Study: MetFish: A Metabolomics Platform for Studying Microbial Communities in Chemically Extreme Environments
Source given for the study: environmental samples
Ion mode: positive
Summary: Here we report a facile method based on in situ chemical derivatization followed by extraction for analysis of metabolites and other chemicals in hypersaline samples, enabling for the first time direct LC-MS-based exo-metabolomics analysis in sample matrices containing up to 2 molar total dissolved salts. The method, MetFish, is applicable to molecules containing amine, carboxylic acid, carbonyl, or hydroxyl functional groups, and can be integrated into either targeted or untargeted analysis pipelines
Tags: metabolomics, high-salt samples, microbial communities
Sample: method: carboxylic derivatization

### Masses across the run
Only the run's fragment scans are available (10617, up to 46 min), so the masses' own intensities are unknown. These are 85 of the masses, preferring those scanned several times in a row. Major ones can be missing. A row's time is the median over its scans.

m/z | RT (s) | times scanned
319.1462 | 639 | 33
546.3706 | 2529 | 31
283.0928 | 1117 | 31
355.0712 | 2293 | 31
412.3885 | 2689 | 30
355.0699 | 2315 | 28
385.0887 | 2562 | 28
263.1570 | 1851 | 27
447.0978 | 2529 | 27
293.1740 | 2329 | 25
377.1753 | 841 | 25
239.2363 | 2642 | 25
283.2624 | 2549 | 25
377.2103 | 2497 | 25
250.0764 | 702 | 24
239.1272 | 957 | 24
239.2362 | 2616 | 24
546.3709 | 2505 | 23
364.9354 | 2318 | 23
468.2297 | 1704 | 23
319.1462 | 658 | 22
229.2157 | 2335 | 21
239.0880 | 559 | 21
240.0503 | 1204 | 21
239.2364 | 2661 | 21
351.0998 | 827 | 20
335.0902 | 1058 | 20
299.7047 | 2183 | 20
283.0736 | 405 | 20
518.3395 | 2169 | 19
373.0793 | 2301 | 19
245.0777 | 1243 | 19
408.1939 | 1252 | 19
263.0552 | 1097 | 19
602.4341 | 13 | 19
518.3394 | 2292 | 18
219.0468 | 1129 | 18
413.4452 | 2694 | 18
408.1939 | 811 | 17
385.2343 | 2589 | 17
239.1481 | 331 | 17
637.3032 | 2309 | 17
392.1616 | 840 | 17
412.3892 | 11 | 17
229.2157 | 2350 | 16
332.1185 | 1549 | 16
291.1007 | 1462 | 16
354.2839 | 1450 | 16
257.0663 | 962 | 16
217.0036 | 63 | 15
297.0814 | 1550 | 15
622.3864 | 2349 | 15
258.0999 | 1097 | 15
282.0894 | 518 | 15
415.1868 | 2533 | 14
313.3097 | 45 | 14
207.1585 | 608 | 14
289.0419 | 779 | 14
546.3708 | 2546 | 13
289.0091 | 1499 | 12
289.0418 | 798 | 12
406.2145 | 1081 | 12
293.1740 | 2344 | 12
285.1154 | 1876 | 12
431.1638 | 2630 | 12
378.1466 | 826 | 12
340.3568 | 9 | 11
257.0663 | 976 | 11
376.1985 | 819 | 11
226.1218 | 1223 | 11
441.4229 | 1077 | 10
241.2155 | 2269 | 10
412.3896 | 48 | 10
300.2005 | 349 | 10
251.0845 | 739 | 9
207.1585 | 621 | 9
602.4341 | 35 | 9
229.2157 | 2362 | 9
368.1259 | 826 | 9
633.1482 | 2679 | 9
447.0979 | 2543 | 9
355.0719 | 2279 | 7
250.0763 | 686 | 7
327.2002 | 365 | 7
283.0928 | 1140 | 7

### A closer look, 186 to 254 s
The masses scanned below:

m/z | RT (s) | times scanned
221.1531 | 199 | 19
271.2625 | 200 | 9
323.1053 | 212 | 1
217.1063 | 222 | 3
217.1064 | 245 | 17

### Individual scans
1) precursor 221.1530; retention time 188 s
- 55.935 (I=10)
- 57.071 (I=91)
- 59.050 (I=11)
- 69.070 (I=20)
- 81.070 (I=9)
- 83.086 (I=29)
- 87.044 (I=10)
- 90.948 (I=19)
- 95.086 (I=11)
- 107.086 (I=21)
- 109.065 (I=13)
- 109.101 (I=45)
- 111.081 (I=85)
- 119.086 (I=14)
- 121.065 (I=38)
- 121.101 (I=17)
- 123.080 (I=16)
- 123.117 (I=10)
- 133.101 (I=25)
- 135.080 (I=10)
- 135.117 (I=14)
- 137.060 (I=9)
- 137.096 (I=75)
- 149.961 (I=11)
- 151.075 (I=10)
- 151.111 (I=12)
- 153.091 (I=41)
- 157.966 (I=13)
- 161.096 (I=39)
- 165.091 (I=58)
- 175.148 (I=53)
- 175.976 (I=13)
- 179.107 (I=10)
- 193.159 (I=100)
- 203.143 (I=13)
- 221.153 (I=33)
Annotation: Fragment formulas: 193.159 C13H21O+, 111.081 C7H11O+, 57.071 C4H9+. Composition C14H21O2+; not identified further.

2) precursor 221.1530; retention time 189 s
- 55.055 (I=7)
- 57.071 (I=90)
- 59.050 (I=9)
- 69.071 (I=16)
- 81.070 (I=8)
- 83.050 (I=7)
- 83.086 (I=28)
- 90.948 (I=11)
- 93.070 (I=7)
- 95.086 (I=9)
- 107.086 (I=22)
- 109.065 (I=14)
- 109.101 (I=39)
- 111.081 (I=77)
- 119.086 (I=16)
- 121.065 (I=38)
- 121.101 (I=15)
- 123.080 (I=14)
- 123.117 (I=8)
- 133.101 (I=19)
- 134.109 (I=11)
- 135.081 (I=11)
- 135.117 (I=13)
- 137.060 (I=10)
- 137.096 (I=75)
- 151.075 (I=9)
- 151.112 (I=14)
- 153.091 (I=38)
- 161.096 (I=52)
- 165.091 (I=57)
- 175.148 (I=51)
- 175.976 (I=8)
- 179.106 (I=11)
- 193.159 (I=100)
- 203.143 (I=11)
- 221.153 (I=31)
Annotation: Assigned ions: 193.159 C13H21O+, 57.071 C4H9+. Composition C14H21O2+; not identified further.

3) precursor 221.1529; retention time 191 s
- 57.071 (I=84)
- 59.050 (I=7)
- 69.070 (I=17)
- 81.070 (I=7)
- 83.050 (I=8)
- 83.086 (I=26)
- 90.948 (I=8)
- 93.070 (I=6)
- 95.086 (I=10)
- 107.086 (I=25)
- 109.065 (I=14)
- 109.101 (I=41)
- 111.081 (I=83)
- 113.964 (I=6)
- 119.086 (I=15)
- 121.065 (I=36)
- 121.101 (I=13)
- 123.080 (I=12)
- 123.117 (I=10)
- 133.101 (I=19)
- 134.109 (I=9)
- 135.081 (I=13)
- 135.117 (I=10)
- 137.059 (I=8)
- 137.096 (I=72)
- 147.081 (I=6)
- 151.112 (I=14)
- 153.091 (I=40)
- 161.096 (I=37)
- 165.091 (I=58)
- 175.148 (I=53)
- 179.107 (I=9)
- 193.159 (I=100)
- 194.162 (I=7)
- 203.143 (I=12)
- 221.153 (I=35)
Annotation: Fragments: 193.159 C13H21O+, 111.081 C7H11O+, 57.071 C4H9+. Composition C14H21O2+; not identified further.

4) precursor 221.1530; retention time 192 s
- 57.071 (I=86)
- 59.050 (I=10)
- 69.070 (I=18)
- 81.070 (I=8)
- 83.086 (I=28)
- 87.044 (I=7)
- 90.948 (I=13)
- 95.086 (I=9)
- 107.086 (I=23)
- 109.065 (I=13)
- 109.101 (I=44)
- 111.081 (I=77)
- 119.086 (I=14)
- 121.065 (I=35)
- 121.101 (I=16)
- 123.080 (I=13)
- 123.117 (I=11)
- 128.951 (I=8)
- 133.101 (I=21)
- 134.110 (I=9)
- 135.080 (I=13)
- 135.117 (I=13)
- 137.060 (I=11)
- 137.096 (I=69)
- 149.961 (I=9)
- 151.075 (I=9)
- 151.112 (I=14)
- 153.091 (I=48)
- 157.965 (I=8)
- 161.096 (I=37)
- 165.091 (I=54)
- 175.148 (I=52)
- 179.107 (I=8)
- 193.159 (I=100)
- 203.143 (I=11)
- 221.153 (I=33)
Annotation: Fragments: 193.159 C13H21O+, 137.096 C9H13O+, 111.081 C7H11O+, 57.071 C4H9+. Composition C14H21O2+; not identified further.

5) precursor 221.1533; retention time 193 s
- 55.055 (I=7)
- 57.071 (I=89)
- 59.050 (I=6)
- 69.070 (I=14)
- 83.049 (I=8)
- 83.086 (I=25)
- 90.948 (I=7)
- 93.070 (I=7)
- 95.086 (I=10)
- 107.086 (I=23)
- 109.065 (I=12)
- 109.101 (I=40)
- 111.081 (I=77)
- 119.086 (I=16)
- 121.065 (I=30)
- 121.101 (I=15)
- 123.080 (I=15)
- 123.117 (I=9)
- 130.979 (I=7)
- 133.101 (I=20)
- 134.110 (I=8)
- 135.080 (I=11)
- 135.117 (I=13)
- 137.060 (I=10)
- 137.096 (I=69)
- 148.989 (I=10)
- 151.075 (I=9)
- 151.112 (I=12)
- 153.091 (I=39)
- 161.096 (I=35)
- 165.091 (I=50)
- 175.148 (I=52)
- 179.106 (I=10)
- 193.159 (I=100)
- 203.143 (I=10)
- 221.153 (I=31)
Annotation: Assigned ions: 193.159 C13H21O+, 175.148 C13H19+, 165.091 C10H13O2+, 137.096 C9H13O+, 111.081 C7H11O+, 57.071 C4H9+. Composition C14H21O2+; not identified further.

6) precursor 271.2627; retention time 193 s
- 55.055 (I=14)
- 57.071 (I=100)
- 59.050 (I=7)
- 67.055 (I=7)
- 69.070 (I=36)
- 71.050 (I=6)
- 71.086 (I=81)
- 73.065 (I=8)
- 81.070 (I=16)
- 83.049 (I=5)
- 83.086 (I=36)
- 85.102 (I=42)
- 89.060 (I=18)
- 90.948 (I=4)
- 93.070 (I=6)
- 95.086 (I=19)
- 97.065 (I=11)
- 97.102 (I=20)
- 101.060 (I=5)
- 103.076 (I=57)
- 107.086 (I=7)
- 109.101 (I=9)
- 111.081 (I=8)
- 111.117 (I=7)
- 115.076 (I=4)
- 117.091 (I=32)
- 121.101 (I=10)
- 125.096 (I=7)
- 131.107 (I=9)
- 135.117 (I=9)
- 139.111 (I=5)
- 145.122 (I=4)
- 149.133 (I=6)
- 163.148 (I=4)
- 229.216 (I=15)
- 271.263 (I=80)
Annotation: Fragment formulas: 103.076 C5H11O2+, 85.102 C6H13+, 83.086 C6H11+, 71.086 C5H11+, 69.070 C5H9+, 57.071 C4H9+. Likely formula C17H34O2 ([M+H]+, ion C17H35O2+). Class: Fatty Acyls.
Ranked candidates for C17H34O2 [M+H]+:
  Methyl hexadecanoate, CCCCCCCCCCCCCCCC(=O)OC (38%)
  not listed (62%)

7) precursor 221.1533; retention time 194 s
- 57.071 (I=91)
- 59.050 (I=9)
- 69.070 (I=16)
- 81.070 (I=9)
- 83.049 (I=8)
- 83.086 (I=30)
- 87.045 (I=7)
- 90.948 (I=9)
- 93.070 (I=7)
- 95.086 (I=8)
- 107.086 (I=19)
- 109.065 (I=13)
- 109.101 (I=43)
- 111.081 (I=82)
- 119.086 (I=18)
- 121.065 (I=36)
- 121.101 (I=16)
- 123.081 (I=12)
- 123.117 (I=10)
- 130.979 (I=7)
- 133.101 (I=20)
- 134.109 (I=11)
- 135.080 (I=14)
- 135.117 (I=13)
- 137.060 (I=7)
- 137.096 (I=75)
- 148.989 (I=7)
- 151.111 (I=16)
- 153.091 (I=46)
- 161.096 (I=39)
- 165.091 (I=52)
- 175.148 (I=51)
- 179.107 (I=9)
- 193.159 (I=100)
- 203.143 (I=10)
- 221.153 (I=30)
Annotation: Peaks explained: 193.159 C13H21O+, 137.096 C9H13O+, 111.081 C7H11O+, 57.071 C4H9+. Composition C14H21O2+; not identified further.

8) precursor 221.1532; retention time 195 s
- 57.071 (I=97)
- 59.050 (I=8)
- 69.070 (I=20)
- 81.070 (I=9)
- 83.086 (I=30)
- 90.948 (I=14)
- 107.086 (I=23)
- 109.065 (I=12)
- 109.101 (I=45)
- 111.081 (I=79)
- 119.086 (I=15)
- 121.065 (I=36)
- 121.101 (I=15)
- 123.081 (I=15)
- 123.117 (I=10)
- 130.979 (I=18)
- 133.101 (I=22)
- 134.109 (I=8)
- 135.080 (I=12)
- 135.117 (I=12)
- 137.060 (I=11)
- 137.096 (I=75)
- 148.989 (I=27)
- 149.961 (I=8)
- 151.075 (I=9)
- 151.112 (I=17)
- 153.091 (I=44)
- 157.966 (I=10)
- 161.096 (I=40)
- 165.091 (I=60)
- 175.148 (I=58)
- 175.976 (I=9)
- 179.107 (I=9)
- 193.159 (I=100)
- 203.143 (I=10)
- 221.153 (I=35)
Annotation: Assigned product ions: 193.159 C13H21O+, 57.071 C4H9+. Composition C14H21O2+; not identified further.

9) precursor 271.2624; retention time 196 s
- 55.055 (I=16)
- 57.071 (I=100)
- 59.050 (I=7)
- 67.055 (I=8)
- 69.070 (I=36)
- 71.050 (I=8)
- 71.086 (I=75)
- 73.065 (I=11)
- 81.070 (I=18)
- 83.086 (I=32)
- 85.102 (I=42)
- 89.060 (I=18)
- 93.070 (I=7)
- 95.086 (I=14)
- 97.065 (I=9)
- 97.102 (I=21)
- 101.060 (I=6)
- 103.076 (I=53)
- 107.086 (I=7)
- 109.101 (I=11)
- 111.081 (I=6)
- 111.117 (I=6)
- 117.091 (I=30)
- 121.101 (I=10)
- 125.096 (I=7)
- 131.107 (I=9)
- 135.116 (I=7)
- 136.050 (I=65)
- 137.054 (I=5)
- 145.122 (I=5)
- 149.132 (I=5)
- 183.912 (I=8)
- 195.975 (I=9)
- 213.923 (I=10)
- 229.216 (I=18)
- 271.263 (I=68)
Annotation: Assigned product ions: 103.076 C5H11O2+, 85.102 C6H13+, 71.086 C5H11+, 57.071 C4H9+. Likely formula C17H34O2 ([M+H]+, ion C17H35O2+).

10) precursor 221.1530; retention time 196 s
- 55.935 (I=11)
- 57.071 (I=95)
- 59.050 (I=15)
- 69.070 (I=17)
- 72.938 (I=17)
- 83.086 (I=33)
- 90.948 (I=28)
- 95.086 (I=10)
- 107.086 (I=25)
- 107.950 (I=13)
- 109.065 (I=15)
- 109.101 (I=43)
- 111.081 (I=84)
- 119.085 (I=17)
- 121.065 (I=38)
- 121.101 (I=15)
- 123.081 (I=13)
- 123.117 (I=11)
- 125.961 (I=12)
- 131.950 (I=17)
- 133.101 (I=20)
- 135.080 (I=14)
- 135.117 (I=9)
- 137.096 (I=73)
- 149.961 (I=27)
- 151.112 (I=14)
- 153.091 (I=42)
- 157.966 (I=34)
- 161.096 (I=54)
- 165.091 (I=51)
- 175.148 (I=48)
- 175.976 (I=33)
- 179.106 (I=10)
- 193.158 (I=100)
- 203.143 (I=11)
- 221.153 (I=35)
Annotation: Assigned product ions: 193.158 C13H21O+, 137.096 C9H13O+, 111.081 C7H11O+, 57.071 C4H9+. Composition C14H21O2+; not identified further.

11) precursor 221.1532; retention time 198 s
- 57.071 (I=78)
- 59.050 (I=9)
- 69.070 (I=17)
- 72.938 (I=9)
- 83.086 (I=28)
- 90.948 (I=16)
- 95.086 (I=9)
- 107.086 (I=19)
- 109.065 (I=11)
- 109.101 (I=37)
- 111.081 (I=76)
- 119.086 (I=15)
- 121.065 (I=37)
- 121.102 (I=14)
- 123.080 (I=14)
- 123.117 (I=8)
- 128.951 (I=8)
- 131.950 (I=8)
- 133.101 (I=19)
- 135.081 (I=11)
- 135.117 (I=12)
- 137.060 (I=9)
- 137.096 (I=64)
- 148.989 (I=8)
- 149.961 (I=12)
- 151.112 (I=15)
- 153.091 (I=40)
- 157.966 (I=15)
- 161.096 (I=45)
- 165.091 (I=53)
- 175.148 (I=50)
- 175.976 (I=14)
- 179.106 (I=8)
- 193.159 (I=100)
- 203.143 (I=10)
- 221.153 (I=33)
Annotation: Composition C14H21O2+; not identified further.

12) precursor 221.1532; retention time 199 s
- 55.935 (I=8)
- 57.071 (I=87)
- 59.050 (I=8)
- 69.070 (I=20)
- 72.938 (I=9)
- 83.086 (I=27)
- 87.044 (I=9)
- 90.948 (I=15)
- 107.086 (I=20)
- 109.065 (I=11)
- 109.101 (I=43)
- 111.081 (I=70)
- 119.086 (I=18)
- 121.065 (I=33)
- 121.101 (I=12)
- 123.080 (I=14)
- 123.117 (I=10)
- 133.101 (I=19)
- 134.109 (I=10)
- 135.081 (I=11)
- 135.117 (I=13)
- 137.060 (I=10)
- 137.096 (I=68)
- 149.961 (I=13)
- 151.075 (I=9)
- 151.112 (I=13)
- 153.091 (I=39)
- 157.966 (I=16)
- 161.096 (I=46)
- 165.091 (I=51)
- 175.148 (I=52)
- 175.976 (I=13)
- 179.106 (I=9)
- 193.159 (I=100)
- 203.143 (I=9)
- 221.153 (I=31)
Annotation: Fragment formulas: 193.159 C13H21O+, 111.081 C7H11O+, 57.071 C4H9+. Composition C14H21O2+; not identified further.

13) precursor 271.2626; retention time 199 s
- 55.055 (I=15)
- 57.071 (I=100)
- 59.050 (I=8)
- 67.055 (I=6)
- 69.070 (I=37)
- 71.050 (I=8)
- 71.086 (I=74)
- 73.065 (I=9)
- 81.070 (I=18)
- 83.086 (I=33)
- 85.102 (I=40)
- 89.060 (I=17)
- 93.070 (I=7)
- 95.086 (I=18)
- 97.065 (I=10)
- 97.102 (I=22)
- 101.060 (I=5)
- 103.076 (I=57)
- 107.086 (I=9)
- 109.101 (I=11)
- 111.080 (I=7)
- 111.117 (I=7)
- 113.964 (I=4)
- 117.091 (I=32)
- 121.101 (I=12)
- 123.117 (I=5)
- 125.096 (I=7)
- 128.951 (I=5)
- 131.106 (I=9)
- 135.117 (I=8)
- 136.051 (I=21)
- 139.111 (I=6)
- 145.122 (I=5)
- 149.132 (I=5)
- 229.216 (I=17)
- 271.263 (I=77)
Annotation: Assigned product ions: 71.086 C5H11+, 57.071 C4H9+. Likely formula C17H34O2 ([M+H]+, ion C17H35O2+). Class: Fatty Acyls.
Ranked candidates for C17H34O2 [M+H]+:
  Methyl hexadecanoate, CCCCCCCCCCCCCCCC(=O)OC (38%)
  not listed (62%)

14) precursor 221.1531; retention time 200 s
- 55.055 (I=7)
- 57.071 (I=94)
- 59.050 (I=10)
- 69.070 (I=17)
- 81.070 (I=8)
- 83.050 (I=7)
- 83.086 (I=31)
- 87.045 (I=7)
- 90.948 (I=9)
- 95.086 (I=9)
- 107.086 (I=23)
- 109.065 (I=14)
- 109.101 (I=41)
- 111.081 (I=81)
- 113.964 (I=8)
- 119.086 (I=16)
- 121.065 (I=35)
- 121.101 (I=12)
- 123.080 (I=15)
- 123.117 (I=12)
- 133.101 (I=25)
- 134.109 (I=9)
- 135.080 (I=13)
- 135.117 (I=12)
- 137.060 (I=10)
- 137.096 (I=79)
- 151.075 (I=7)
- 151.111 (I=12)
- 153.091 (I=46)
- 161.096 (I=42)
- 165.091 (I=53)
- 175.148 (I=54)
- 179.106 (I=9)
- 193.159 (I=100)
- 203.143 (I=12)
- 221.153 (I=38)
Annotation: Assigned ions: 193.159 C13H21O+, 175.148 C13H19+, 165.091 C10H13O2+, 137.096 C9H13O+, 111.081 C7H11O+, 57.071 C4H9+. Composition C14H21O2+; not identified further.

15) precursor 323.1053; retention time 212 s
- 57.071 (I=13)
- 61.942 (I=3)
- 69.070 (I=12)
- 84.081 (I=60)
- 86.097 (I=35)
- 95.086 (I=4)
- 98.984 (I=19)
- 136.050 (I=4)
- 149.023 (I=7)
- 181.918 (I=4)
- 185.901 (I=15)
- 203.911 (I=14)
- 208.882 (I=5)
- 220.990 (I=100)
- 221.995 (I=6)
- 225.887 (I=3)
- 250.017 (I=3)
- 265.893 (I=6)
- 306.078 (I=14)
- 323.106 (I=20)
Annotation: Ion formula probably C15H19N2O4S+. This scan alone may not settle the call.

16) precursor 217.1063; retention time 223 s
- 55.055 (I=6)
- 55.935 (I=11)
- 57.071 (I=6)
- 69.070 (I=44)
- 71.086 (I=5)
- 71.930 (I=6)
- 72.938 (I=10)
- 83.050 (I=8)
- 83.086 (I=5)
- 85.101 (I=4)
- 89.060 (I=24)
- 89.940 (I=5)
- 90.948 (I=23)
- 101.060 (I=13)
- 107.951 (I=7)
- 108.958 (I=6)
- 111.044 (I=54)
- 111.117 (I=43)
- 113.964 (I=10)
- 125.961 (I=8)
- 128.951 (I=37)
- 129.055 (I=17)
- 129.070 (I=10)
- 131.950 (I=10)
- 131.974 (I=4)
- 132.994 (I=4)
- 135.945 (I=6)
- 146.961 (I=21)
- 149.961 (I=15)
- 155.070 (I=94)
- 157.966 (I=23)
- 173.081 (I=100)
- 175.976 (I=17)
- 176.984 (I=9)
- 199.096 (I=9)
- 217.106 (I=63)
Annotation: Assigned ions: 173.081 C8H13O4+, 155.070 C8H11O3+. Ion formula probably C10H17O5+.
Ranked candidates:
  Lactone G (AA-DEG), O=C1CCCCC(=O)OCCOCCO1 as [M+H]+ (10%)
  CCCC(=O)OC1COC2C(O)COC12 as [M+H]+ (3%)
  bis(2-hydroxyethyl) hexanedioate, O=C(CCCCC(=O)OCCO)OCCO as [M+H-H2O]+ (3%)
  not listed (84%)

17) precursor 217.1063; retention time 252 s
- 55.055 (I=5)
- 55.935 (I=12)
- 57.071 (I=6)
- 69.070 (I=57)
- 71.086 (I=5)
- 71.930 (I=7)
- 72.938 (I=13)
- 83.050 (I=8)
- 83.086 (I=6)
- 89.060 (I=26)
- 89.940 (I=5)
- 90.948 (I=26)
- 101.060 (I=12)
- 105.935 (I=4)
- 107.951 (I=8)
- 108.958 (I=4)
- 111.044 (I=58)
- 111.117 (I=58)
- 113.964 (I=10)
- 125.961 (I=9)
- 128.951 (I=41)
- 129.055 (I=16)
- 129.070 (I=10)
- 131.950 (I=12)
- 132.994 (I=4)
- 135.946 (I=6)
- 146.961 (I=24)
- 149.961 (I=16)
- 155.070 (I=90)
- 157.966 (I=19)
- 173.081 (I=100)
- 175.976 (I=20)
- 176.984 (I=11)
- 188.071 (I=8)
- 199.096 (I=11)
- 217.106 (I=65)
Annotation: Precursor loses H2O to 199.096. Peaks explained: 173.081 C8H13O4+, 155.070 C8H11O3+, 111.044 C6H7O2+. Ion formula probably C10H17O5+.

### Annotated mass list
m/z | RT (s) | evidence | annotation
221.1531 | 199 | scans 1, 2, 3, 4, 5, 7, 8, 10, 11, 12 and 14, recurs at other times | C14H21O2+ (perhaps background, or a peak's tail)
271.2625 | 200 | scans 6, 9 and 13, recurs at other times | probably C17H34O2 [M+H]+ (perhaps background, or a peak's tail)
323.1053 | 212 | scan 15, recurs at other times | tentatively C15H19N2O4S+ (perhaps background, or a peak's tail)
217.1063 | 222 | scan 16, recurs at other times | tentatively C10H17O5+ (perhaps background, or a peak's tail)
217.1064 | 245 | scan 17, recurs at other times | tentatively C10H17O5+ (perhaps background, or a peak's tail)